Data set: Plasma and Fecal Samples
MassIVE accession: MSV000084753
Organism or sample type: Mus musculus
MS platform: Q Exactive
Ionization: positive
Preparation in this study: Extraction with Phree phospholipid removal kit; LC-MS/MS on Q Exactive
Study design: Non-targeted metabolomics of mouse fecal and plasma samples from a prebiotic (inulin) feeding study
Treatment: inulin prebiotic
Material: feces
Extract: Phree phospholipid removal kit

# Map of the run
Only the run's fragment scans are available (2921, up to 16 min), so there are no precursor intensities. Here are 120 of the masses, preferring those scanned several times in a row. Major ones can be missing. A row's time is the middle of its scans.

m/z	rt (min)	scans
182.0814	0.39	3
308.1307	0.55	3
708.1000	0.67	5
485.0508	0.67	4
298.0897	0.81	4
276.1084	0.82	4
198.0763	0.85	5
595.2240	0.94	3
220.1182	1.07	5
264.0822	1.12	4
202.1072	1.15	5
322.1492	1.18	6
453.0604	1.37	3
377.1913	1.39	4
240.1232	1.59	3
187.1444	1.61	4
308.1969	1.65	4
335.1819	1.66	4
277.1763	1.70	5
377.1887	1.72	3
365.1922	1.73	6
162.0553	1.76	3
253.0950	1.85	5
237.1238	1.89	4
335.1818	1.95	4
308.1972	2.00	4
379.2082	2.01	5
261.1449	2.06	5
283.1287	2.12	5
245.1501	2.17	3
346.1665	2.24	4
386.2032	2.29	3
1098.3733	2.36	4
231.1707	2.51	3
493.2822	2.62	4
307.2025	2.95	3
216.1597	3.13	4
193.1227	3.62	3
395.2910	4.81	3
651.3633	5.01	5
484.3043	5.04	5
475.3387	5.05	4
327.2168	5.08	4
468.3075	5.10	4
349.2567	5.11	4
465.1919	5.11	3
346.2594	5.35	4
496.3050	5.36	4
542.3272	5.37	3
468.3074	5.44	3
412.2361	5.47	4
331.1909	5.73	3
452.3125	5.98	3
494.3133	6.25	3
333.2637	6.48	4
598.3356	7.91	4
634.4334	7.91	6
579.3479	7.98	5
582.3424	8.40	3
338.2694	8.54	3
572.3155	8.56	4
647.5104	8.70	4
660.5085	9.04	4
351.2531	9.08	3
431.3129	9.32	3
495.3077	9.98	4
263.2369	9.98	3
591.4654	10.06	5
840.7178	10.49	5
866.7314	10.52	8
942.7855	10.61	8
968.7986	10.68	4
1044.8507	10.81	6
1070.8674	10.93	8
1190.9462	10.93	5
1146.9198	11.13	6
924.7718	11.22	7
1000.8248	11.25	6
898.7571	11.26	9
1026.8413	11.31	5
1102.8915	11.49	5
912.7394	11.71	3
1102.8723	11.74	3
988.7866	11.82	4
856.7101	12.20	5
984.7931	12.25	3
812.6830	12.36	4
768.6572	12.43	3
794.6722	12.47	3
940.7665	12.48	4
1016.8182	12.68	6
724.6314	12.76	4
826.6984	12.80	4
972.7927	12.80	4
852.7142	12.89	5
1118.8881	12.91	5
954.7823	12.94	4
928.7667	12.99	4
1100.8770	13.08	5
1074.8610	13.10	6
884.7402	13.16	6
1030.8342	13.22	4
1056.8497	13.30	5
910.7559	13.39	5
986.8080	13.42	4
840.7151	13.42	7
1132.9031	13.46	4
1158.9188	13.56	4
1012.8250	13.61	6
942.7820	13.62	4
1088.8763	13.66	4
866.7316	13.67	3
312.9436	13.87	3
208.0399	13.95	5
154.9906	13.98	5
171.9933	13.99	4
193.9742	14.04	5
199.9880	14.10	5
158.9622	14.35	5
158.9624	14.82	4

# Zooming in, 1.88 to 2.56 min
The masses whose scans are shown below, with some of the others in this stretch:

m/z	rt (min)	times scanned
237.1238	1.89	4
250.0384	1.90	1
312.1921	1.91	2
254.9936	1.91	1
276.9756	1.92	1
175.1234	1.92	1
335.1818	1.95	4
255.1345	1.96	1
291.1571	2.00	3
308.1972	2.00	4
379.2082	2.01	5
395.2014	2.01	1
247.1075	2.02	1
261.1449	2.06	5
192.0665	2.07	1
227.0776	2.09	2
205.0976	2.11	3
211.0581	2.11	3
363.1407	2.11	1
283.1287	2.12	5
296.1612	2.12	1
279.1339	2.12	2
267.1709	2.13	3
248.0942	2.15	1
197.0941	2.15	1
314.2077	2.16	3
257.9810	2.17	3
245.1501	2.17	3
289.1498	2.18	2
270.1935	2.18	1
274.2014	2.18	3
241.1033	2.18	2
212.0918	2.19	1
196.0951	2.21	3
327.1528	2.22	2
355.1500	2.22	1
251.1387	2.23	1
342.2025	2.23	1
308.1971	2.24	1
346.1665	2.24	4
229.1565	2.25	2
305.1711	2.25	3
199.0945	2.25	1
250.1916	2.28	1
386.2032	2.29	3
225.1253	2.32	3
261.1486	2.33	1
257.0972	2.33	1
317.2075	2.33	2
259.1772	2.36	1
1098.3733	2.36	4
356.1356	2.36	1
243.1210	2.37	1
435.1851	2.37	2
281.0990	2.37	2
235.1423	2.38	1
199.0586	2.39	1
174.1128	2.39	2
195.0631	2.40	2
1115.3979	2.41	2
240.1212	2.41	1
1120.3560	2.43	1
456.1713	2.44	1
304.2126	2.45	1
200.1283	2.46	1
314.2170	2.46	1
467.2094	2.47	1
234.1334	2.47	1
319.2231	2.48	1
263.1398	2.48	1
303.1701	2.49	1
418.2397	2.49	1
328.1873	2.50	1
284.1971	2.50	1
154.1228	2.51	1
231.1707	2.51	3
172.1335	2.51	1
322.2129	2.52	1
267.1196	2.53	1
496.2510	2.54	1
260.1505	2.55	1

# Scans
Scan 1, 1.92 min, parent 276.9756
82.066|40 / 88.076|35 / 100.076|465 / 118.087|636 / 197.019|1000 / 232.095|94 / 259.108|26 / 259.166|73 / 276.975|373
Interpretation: Neutral losses: SO3 to 197.019. No confident formula. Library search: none.

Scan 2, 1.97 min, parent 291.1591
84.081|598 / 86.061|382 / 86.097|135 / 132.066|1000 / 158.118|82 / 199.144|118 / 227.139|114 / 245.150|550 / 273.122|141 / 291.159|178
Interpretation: Fragments with one fitting formula: 86.097 C5H12N+, 86.061 C4H8NO+, 84.081 C5H10N+. No confident formula. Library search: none.

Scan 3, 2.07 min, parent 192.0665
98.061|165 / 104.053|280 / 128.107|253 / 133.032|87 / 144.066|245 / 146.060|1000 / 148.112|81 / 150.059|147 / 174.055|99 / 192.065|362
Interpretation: Tentatively 5-hydroxyindole-3-acetic acid, O=C(O)Cc1c[nH]c2ccc(O)cc12 or a related isomer (C10H9NO3, [M+H]+).

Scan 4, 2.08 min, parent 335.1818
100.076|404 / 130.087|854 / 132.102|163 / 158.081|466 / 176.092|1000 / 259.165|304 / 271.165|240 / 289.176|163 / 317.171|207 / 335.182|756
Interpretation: Likely formula C14H26N2O7 ([M+H]+, ion C14H27N2O7+). Confidence 0.98. Likely class: Carboxylic acids and derivatives.
Peak formulas, by exact mass:
100.076 = C5H10NO+
130.087 = C6H12NO2+
132.102 = C6H14NO2+
158.081 = C7H12NO3+
176.092 = C7H14NO4+
259.165 = C12H23N2O4+ (C2H4O3 lost)
271.165 = C13H23N2O4+ (CH2O2 + H2O lost)
289.176 = C13H25N2O5+ (CH2O2 lost)
317.171 = C14H25N2O6+ (H2O lost)
335.182 = C14H27N2O7+ (precursor)

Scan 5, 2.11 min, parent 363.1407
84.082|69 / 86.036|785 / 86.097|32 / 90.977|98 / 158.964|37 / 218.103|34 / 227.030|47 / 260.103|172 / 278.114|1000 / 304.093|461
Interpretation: Fragments with one fitting formula: 84.082 C5H10N+. No confident formula. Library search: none.

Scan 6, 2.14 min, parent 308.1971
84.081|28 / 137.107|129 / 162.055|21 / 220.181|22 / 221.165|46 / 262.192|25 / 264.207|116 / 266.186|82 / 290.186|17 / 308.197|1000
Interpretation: Likely formula C16H25N3O3 ([M+H]+, ion C16H26N3O3+). Confidence 0.94. Likely class: Carboxylic acids and derivatives.
Candidates for C16H25N3O3 [M+H]+, with the chance of each:
CC(=O)NC(CCCCNCCCc1cccnc1)C(=O)O (in silico), p=0.15
CC(=O)NC(CCCCN=c1cc(C)n(C)c(C)c1)C(=O)O (in silico), p=0.03
none of these, p=0.82
Peak formulas, by exact mass:
84.081 = C5H10N+
137.107 = C8H13N2+
162.055 = C9H8NO2+
220.181 = C13H22N3+ (C3H4O3 lost)
221.165 = C13H21N2O+ (C3H5NO2 lost)
262.192 = C15H24N3O+ (CH2O2 lost)
264.207 = C15H26N3O+ (CO2 lost)
266.186 = C14H24N3O2+ (C2H2O lost)
290.186 = C16H24N3O2+ (H2O lost)
308.197 = C16H26N3O3+ (precursor)

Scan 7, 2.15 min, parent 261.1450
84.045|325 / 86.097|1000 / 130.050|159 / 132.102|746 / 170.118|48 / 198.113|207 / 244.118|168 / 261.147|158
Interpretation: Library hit: gamma-Glutamylleucine; C11H20N2O5; [M+H]+; CC(C)CC(N=C(O)CCC(N)C(=O)O)C(=O)O. Regioisomers cannot be ruled out by MS2. (Organic acids and derivatives / Carboxylic acids and derivatives).
Peak formulas, by exact mass:
84.045 = C4H6NO+
86.097 = C5H12N+
130.050 = C5H8NO3+
132.102 = C6H14NO2+
170.118 = C9H16NO2+ (C2H5NO3 lost)
198.113 = C10H16NO3+ (CH5NO2 lost)
244.118 = C11H18NO5+ (NH3 lost)
261.147 = C11H21N2O5+ (precursor)

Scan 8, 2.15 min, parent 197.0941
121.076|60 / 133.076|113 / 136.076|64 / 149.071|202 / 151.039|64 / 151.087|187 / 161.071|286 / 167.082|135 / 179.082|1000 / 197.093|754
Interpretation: Likely formula C9H12N2O3 ([M+H]+, ion C9H13N2O3+). Confidence 0.89.
Peak formulas, by exact mass:
121.076 = C7H9N2+ (C2H4O3 lost)
133.076 = C8H9N2+ (CH2O2 + H2O lost)
136.076 = C8H10NO+ (CH3NO2 lost)
149.071 = C8H9N2O+ (CH4O2 lost)
151.039 = C8H7O3+ (CH6N2 lost)
151.087 = C8H11N2O+ (CH2O2 lost)
161.071 = C9H9N2O+ (2 H2O lost)
167.082 = C8H11N2O2+ (CH2O lost)
179.082 = C9H11N2O2+ (H2O lost)
197.093 = C9H13N2O3+ (precursor)

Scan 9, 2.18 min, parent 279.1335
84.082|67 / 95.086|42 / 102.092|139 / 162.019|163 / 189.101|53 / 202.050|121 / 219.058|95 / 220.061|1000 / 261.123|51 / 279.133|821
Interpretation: Best ion formula, uncertain: C14H19N2O4+. Confidence 0.76.
Candidates for C14H19N2O4 [M]+, with the chance of each:
C[N+](C)(C)CC(O)CC(=O)Oc1ccccc1N=C=O (in silico), p=0.06
C[N+](C)(C)CC(O)CC(=O)Oc1cccc(N=C=O)c1 (in silico), p=0.04
none of these, p=0.90
Peak formulas, by exact mass:
84.082 = C5H10N+
95.086 = C7H11+
102.092 = C5H12NO+
202.050 = C11H8NO3+
220.061 = C11H10NO4+ (C3H9N lost)
261.123 = C14H17N2O3+ (H2O lost)
279.133 = C14H19N2O4+ (precursor)

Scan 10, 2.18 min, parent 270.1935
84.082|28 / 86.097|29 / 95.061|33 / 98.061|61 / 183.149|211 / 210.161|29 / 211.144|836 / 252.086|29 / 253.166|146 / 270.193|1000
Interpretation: Likely formula C12H23N5O2 ([M+H]+, ion C12H24N5O2+). Confidence 0.96. Likely class: Carboxylic acids and derivatives.
Candidates for C12H23N5O2 [M+H]+, with the chance of each:
cyclo(L-Leu-Arg), CC(C)CC1NC(=O)C(CCCNC(=N)N)NC1=O, p=0.42
CCC(C)C1NC(=O)C(CCCNC(=N)N)NC1=O (in silico), p=0.08
none of these, p=0.50
Peak formulas, by exact mass:
98.061 = C5H8NO+
183.149 = C10H19N2O+ (C2H5N3O lost)
211.144 = C11H19N2O2+ (CH5N3 lost)
253.166 = C12H21N4O2+ (NH3 lost)
270.193 = C12H24N5O2+ (precursor)

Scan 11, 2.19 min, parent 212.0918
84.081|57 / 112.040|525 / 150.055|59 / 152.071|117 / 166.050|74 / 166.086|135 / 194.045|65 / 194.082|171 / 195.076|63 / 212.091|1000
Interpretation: Likely formula C10H13NO4 ([M+H]+, ion C10H14NO4+). Confidence 0.72.
Peak formulas, by exact mass:
84.081 = C5H10N+
112.040 = C5H6NO2+
150.055 = C8H8NO2+ (C2H6O2 lost)
152.071 = C8H10NO2+ (C2H4O2 lost)
166.050 = C8H8NO3+ (C2H6O lost)
166.086 = C9H12NO2+ (CH2O2 lost)
194.082 = C10H12NO3+ (H2O lost)
212.091 = C10H14NO4+ (precursor)

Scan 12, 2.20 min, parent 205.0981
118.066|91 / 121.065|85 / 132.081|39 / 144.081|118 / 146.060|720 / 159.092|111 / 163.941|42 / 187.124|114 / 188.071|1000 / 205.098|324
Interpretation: Level 2: Tryptophan | C11H12N2O2 | [M+H]+ | NC(Cc1c[nH]c2ccccc12)C(=O)O Could also be O=C(O)CNCc1c[nH]c2ccccc12. Class: Organoheterocyclic compounds > Indoles and derivatives.
Peak formulas, by exact mass:
118.066 = C8H8N+ (C3H5NO2 lost)
132.081 = C9H10N+ (C2H3NO2 lost)
144.081 = C10H10N+ (CH3NO2 lost)
146.060 = C9H8NO+ (C2H5NO lost)
159.092 = C10H11N2+ (CH2O2 lost)
188.071 = C11H10NO2+ (NH3 lost)
205.098 = C11H13N2O2+ (precursor)

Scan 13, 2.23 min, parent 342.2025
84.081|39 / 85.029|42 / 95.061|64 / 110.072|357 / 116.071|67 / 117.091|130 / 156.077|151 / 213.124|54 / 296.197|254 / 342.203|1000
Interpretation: Best ion formula, uncertain: C16H28N3O5+. Confidence 0.80.
Peak formulas, by exact mass:
84.081 = C5H10N+
85.029 = C4H5O2+
95.061 = C5H7N2+
110.072 = C5H8N3+
116.071 = C5H10NO2+
117.091 = C6H13O2+
156.077 = C6H10N3O2+
213.124 = C10H17N2O3+
296.197 = C15H26N3O3+ (CH2O2 lost)
342.203 = C16H28N3O5+ (precursor)

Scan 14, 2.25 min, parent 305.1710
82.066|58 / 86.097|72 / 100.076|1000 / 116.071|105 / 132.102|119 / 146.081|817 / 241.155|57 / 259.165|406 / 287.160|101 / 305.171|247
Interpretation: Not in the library, but it fragments like a known compound (CC(NC(C(=O)O)C(C)O)C(=O)O) offset by +113.0841 = +C6H11NO. Ion C13H25N2O6+, neutral C13H24N2O6. The scaffold is a hypothesis.
Peak formulas, by exact mass:
82.066 = C5H8N+
100.076 = C5H10NO+
146.081 = C6H12NO3+
241.155 = C12H21N2O3+ (CH2O2 + H2O lost)
259.165 = C12H23N2O4+ (CH2O2 lost)
287.160 = C13H23N2O5+ (H2O lost)
305.171 = C13H25N2O6+ (precursor)

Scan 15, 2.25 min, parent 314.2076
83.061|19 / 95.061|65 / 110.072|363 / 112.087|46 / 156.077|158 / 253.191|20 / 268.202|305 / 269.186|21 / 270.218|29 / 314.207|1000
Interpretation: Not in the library, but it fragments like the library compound (CCCCCCCC(C)NC(Cc1cnc[nH]1)C(=O)O) offset by +31.9898 = +O2. Ion C15H28N3O4+, neutral C15H27N3O4. Reads as two more oxygens.
Peak formulas, by exact mass:
83.061 = C4H7N2+
95.061 = C5H7N2+
110.072 = C5H8N3+
112.087 = C5H10N3+
156.077 = C6H10N3O2+
268.202 = C14H26N3O2+ (CH2O2 lost)
270.218 = C14H28N3O2+ (CO2 lost)
314.207 = C15H28N3O4+ (precursor)

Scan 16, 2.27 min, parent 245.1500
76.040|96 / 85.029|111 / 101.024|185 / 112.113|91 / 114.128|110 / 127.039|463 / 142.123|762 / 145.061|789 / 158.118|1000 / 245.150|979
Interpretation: Likely formula C11H20N2O4 ([M+H]+, ion C11H21N2O4+). Confidence 0.88. Likely class: Carboxylic acids and derivatives.
Peak formulas, by exact mass:
76.040 = C2H6NO2+
85.029 = C4H5O2+
101.024 = C4H5O3+
112.113 = C7H14N+
114.128 = C7H16N+
127.039 = C6H7O3+
142.123 = C8H16NO+
145.061 = C5H9N2O3+
158.118 = C8H16NO2+ (C3H5NO2 lost)
245.150 = C11H21N2O4+ (precursor)

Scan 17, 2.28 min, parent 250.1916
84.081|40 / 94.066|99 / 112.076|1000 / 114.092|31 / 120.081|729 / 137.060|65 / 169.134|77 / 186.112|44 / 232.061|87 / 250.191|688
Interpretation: Composition C14H24N3O+; not identified further. Confidence 0.96.
Peak formulas, by exact mass:
84.081 = C5H10N+
94.066 = C6H8N+
112.076 = C6H10NO+
120.081 = C8H10N+
169.134 = C9H17N2O+ (C5H7N lost)
250.191 = C14H24N3O+ (precursor)

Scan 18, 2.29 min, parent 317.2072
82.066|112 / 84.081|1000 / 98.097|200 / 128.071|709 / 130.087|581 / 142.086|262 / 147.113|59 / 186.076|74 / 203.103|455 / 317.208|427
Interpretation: Likely formula C15H28N2O5 ([M+H]+, ion C15H29N2O5+). Confidence 0.87. Likely class: Carboxylic acids and derivatives.
Peak formulas, by exact mass:
82.066 = C5H8N+
84.081 = C5H10N+
98.097 = C6H12N+
128.071 = C6H10NO2+
130.087 = C6H12NO2+
142.086 = C7H12NO2+
147.113 = C6H15N2O2+
186.076 = C8H12NO4+
203.103 = C8H15N2O4+
317.208 = C15H29N2O5+ (precursor)

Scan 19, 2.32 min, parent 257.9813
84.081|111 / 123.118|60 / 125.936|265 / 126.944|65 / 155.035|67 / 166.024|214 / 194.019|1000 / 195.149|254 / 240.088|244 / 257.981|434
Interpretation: No confident formula. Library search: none.

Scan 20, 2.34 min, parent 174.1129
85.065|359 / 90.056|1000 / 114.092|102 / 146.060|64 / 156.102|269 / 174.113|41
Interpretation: Likely formula C8H15NO3 ([M+H]+, ion C8H16NO3+). Confidence 0.99.
Peak formulas, by exact mass:
85.065 = C5H9O+ (C3H7NO2 lost)
90.056 = C3H8NO2+ (C5H8O lost)
114.092 = C6H12NO+ (C2H4O2 lost)
156.102 = C8H14NO2+ (H2O lost)
174.113 = C8H16NO3+ (precursor)

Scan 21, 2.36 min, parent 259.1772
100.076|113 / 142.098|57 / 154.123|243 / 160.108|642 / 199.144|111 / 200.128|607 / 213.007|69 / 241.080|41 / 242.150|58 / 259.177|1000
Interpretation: Likely formula C11H22N4O3 ([M+H]+, ion C11H23N4O3+). Confidence 0.94. Likely class: Carboxylic acids and derivatives.
Candidates for C11H22N4O3 [M+H]+, with the chance of each:
CC(C)C(NC(=O)CCCCNC(=N)N)C(=O)O (in silico), p=0.19
none of these, p=0.81
Peak formulas, by exact mass:
100.076 = C5H10NO+
142.098 = C6H12N3O+
154.123 = C9H16NO+
160.108 = C6H14N3O2+ (C5H9NO lost)
199.144 = C10H19N2O2+ (CH4N2O lost)
200.128 = C10H18NO3+ (CH5N3 lost)
242.150 = C11H20N3O3+ (NH3 lost)
259.177 = C11H23N4O3+ (precursor)

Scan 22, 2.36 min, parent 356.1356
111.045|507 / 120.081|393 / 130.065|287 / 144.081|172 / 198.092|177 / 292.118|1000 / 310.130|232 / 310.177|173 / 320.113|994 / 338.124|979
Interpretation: Likely formula C16H21NO8 ([M+H]+, ion C16H22NO8+). Confidence 0.99. Likely class: Carboxylic acids and derivatives.
Candidates for C16H21NO8 [M+H]+, with the chance of each:
COC1C(C(=O)NC(Cc2ccccc2)C(=O)O)OC(O)C(O)C1O (in silico), p=0.10
COC1C(O)OC(C(=O)NC(Cc2ccccc2)C(=O)O)C(O)C1O (in silico), p=0.03
none of these, p=0.87
Peak formulas, by exact mass:
111.045 = C6H7O2+
120.081 = C8H10N+
130.065 = C9H8N+
144.081 = C10H10N+
198.092 = C13H12NO+
292.118 = C15H18NO5+ (CH2O2 + H2O lost)
310.130 = C15H20NO6+ (CH2O2 lost)
320.113 = C16H18NO6+ (2 H2O lost)
338.124 = C16H20NO7+ (H2O lost)

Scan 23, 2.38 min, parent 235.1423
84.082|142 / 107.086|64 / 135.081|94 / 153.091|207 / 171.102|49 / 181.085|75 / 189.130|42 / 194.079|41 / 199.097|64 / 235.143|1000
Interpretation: Best ion formula, uncertain: C11H20N2NaO2+. Another ion of the same compound would help confirm this. Confidence 0.77.
Peak formulas, by exact mass:
84.082 = C5H10N+
107.086 = C8H11+
135.081 = C9H11O+
153.091 = C9H13O2+ (C2H7N2Na lost)
235.143 = C11H20N2NaO2+ (precursor)

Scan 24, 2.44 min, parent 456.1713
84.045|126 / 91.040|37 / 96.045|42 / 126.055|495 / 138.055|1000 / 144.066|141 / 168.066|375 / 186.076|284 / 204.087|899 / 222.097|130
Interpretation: Composition C17H30NO13+; not identified further. Confidence 1.00. Likely class: Organooxygen compounds.
Peak formulas, by exact mass:
84.045 = C4H6NO+
96.045 = C5H6NO+
126.055 = C6H8NO2+
138.055 = C7H8NO2+
144.066 = C6H10NO3+
168.066 = C8H10NO3+
186.076 = C8H12NO4+
204.087 = C8H14NO5+
222.097 = C8H16NO6+

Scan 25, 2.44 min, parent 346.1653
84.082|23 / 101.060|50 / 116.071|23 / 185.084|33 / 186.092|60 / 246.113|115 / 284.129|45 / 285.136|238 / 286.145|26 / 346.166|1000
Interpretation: Level 4: C19H23NO5 | [M+H]+.
Peak formulas, by exact mass:
84.082 = C5H10N+
101.060 = C5H9O2+
116.071 = C5H10NO2+
185.084 = C12H11NO+•
186.092 = C12H12NO+
246.113 = C14H16NO3+
284.129 = C17H18NO3+ (C2H6O2 lost)
285.136 = C17H19NO3+•
286.145 = C17H20NO3+ (C2H4O2 lost)
346.166 = C19H24NO5+ (precursor)

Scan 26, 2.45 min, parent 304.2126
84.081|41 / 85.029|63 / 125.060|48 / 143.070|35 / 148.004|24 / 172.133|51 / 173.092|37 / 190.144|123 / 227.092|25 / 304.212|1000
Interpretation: Level 3: CAR 8:0;O | C15H29NO5 | [M+H]+.
Peak formulas, by exact mass:
84.081 = C5H10N+
85.029 = C4H5O2+
125.060 = C7H9O2+
143.070 = C7H11O3+
172.133 = C9H18NO2+
190.144 = C9H20NO3+
304.212 = C15H30NO5+ (precursor)

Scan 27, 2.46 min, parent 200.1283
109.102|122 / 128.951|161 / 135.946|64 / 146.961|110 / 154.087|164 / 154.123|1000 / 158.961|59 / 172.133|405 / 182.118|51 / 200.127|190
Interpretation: Composition C10H18NO3+; not identified further. Confidence 1.00.
Peak formulas, by exact mass:
109.102 = C8H13+ (C2H5NO3 lost)
154.087 = C8H12NO2+ (C2H6O lost)
154.123 = C9H16NO+ (CH2O2 lost)
172.133 = C9H18NO2+ (CO lost)
182.118 = C10H16NO2+ (H2O lost)
200.127 = C10H18NO3+ (precursor)

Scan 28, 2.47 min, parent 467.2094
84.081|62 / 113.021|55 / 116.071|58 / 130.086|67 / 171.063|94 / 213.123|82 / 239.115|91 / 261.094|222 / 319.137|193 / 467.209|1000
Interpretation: Fragments with one fitting formula: 116.071 C5H10NO2+, 84.081 C5H10N+. No confident formula. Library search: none.

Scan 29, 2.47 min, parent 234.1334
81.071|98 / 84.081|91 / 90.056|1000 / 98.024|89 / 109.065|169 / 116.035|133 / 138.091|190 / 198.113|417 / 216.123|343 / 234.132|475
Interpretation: Likely formula C10H19NO5 ([M+H]+, ion C10H20NO5+). Confidence 0.96.
Candidates for C10H19NO5 [M+H]+, with the chance of each:
CC(O)C(C)(C)C(O)C(=O)NCCC(=O)O, p=0.35
none of these, p=0.65
Peak formulas, by exact mass:
81.071 = C6H9+
84.081 = C5H10N+
90.056 = C3H8NO2+
98.024 = C4H4NO2+
109.065 = C7H9O+
116.035 = C4H6NO3+
138.091 = C8H12NO+
198.113 = C10H16NO3+ (2 H2O lost)
216.123 = C10H18NO4+ (H2O lost)
234.132 = C10H20NO5+ (precursor)

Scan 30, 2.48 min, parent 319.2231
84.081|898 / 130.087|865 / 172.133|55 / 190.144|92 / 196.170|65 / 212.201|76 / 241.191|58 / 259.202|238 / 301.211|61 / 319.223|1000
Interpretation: Likely formula C15H30N2O5 ([M+H]+, ion C15H31N2O5+). Confidence 0.99. Likely class: Carboxylic acids and derivatives.
Peak formulas, by exact mass:
84.081 = C5H10N+
130.087 = C6H12NO2+
172.133 = C9H18NO2+
190.144 = C9H20NO3+
196.170 = C12H22NO+
212.201 = C13H26NO+
241.191 = C13H25N2O2+ (C2H6O3 lost)
259.202 = C13H27N2O3+ (C2H4O2 lost)
319.223 = C15H31N2O5+ (precursor)

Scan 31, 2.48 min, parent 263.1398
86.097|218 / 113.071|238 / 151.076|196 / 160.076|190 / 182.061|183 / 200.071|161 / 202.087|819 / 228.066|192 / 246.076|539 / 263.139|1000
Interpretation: Likely formula C14H18N2O3 ([M+H]+, ion C14H19N2O3+). Confidence 0.70.
Peak formulas, by exact mass:
86.097 = C5H12N+
113.071 = C5H9N2O+
151.076 = C9H11O2+
160.076 = C10H10NO+
182.061 = C12H8NO+
200.071 = C12H10NO2+
202.087 = C12H12NO2+ (C2H7NO lost)
263.139 = C14H19N2O3+ (precursor)

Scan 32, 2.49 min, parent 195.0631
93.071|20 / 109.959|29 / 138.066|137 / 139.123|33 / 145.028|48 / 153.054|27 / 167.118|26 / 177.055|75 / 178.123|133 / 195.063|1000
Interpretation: Composition C8H12NaO4+; not identified further. Another ion of the same compound would help confirm this.

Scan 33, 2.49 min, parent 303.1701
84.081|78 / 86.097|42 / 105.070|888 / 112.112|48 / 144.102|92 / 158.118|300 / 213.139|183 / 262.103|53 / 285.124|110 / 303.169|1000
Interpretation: Best ion formula, uncertain: C17H23N2O3+. Confidence 0.52.
Peak formulas, by exact mass:
84.081 = C5H10N+
86.097 = C5H12N+
105.070 = C8H9+
112.112 = C7H14N+
144.102 = C7H14NO2+
158.118 = C8H16NO2+
213.139 = C14H17N2+ (C3H6O3 lost)
303.169 = C17H23N2O3+ (precursor)

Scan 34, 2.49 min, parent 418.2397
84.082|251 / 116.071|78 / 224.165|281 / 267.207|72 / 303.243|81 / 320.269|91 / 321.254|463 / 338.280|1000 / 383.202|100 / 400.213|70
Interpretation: Fragments with one fitting formula: 116.071 C5H10NO2+, 84.082 C5H10N+. No confident formula. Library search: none.

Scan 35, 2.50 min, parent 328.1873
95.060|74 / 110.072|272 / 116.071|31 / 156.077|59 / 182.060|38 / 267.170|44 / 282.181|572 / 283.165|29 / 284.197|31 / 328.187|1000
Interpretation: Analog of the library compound (CCCCCCCCC(=O)NC(Cc1c[nH]cn1)C(=O)O); mass difference +31.9898, +O2. That gives C15H25N3O5 ([M+H]+). Reads as two more oxygens. Treat the relationship as a lead only.
Peak formulas, by exact mass:
95.060 = C5H7N2+
110.072 = C5H8N3+
116.071 = C5H10NO2+
156.077 = C6H10N3O2+
267.170 = C14H23N2O3+ (CH3NO2 lost)
282.181 = C14H24N3O3+ (CH2O2 lost)
283.165 = C14H23N2O4+ (CH3NO lost)
284.197 = C14H26N3O3+ (CO2 lost)
328.187 = C15H26N3O5+ (precursor)

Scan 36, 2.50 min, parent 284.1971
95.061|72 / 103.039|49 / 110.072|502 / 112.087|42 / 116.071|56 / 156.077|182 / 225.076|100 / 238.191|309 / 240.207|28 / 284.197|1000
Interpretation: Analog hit: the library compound | CCCCCC(CC)NC(Cc1cnc[nH]1)C(=O)O | [M+H]+ | delta +15.9949 | +O. That gives C14H25N3O3 ([M+H]+). Reads as an extra oxygen (hydroxylated or oxidized form). The scaffold is a hypothesis.
Peak formulas, by exact mass:
95.061 = C5H7N2+
110.072 = C5H8N3+
112.087 = C5H10N3+
156.077 = C6H10N3O2+
238.191 = C13H24N3O+ (CH2O2 lost)
240.207 = C13H26N3O+ (CO2 lost)
284.197 = C14H26N3O3+ (precursor)

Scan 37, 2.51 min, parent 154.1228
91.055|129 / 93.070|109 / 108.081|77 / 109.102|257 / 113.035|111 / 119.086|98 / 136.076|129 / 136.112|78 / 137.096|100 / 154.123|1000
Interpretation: Composition C9H16NO+; not identified further. Confidence 1.00.
Candidates for C9H17NO2 [M+H-H2O]+, with the chance of each:
gabapentin, NCC1(CC(=O)O)CCCCC1, p=0.18
2-aminonon-5-enoic acid, CCCC=CCCC(N)C(=O)O, p=0.03
none of these, p=0.79
Peak formulas, by exact mass:
91.055 = C7H7+
93.070 = C7H9+ (C2H7NO lost)
108.081 = C7H10N+ (C2H6O lost)
109.102 = C8H13+ (CH3NO lost)
119.086 = C9H11+ (H2O + NH3 lost)
136.112 = C9H14N+ (H2O lost)
137.096 = C9H13O+ (NH3 lost)
154.123 = C9H16NO+ (precursor)

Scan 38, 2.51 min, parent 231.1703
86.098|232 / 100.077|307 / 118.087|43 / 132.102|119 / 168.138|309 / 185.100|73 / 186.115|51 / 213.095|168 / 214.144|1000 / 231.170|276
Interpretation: Likely formula C11H22N2O3 ([M+H]+, ion C11H23N2O3+). Confidence 0.92. Likely class: Carboxylic acids and derivatives. This scan alone may not settle the call.
Candidates for C11H22N2O3 [M+H]+, with the chance of each:
2-(5-aminopentanoylamino)-4-methylpentanoic acid, CC(C)CC(NC(=O)CCCCN)C(=O)O, p=0.25
2-(5-aminopentanoylamino)-3-methylpentanoic acid, CCC(C)C(NC(=O)CCCCN)C(=O)O (in silico), p=0.04
none of these, p=0.71
Peak formulas, by exact mass:
118.087 = C5H12NO2+
132.102 = C6H14NO2+ (C5H9NO lost)
168.138 = C10H18NO+ (CH5NO2 lost)
214.144 = C11H20NO3+ (NH3 lost)
231.170 = C11H23N2O3+ (precursor)

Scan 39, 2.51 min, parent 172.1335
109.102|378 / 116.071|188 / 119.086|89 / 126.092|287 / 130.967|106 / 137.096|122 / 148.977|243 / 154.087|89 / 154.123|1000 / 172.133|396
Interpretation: Composition C9H18NO2+; not identified further. Confidence 1.00.
Peak formulas, by exact mass:
109.102 = C8H13+ (CH5NO2 lost)
116.071 = C5H10NO2+ (C4H8 lost)
119.086 = C9H11+ (2 H2O + NH3 lost)
126.092 = C7H12NO+ (C2H6O lost)
137.096 = C9H13O+ (H2O + NH3 lost)
154.123 = C9H16NO+ (H2O lost)
172.133 = C9H18NO2+ (precursor)

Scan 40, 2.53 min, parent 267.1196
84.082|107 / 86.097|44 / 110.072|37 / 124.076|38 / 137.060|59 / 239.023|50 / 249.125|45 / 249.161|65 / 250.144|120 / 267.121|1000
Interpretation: No confident formula. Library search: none.

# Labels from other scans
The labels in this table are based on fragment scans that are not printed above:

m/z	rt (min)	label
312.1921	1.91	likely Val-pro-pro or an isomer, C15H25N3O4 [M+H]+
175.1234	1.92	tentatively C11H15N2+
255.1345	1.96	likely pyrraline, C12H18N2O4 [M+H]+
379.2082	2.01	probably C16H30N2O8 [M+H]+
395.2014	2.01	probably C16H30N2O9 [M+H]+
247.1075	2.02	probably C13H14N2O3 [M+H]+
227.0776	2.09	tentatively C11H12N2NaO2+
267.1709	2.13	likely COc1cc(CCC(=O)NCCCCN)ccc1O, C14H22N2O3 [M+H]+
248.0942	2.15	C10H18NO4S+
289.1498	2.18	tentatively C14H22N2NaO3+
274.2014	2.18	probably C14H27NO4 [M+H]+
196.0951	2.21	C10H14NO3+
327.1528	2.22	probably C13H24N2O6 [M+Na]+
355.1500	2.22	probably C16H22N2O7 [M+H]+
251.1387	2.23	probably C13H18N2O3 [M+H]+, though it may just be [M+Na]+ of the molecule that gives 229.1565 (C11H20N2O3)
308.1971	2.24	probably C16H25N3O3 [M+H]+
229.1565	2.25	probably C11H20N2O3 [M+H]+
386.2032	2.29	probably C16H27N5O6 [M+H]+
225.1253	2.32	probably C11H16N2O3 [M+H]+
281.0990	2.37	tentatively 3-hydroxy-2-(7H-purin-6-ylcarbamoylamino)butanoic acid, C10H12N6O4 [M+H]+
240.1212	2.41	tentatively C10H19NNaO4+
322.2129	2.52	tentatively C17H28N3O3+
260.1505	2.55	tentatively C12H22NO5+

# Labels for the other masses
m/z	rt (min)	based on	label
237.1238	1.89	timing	probably [M+H-H2O]+ of the molecule that gives 255.1345 (likely pyrraline)
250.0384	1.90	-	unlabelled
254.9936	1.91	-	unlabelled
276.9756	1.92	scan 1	unlabelled
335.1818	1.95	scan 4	probably C14H26N2O7 [M+H]+
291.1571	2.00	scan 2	unlabelled
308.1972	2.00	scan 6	probably C16H25N3O3 [M+H]+
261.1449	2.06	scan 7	putatively gamma-Glutamylleucine or an isomer, C11H20N2O5 [M+H]+
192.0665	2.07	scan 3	tentatively 5-hydroxyindole-3-acetic acid or an isomer, C10H9NO3 [M+H]+
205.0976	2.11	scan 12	putatively Tryptophan or an isomer, C11H12N2O2 [M+H]+
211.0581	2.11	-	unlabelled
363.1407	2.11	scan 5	unlabelled
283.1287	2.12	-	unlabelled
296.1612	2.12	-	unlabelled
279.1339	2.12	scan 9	tentatively C14H19N2O4+
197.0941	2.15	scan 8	probably C9H12N2O3 [M+H]+
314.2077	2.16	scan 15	C15H28N3O4+
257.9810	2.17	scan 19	unlabelled
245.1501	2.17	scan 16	probably C11H20N2O4 [M+H]+
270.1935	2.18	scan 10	probably C12H23N5O2 [M+H]+
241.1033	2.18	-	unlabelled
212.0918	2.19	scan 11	probably C10H13NO4 [M+H]+
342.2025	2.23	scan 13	tentatively C16H28N3O5+
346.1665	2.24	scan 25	probably C19H23NO5 [M+H]+
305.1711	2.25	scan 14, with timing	probably [M+H]+ of the molecule that gives 327.1528 (C13H24N2O6)
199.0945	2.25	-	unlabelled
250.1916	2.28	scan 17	C14H24N3O+
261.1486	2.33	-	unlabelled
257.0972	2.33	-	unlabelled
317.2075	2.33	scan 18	probably C15H28N2O5 [M+H]+
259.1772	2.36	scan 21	probably C11H22N4O3 [M+H]+
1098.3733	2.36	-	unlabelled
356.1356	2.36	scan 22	probably C16H21NO8 [M+H]+
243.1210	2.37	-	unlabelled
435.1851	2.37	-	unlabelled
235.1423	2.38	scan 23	tentatively C11H20N2NaO2+
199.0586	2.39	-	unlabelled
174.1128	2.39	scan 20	probably C8H15NO3 [M+H]+
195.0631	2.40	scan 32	probably C8H12NaO4+
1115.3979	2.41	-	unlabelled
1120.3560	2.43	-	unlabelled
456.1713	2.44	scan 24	C17H30NO13+
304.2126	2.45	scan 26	CAR 8:0;O, C15H29NO5 [M+H]+
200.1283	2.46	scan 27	C10H18NO3+
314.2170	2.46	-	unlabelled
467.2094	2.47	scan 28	unlabelled
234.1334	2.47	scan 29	probably C10H19NO5 [M+H]+
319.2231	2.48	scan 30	probably C15H30N2O5 [M+H]+
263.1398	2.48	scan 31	probably C14H18N2O3 [M+H]+
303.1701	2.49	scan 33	tentatively C17H23N2O3+
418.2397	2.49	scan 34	unlabelled
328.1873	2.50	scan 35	probably C15H25N3O5 [M+H]+
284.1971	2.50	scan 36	probably C14H25N3O3 [M+H]+
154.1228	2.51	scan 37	C9H16NO+
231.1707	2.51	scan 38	probably C11H22N2O3 [M+H]+
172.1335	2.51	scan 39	C9H18NO2+
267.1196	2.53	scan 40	unlabelled
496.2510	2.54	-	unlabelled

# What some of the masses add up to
- At 1.96 min, 2 masses probably come from one molecule, likely pyrraline (C12H18N2O4): 255.1345 [M+H]+ and 237.1238 [M+H-H2O]+.
- At 2.22 min, 2 masses probably come from one molecule, C13H24N2O6: 327.1528 [M+Na]+ and 305.1711 [M+H]+.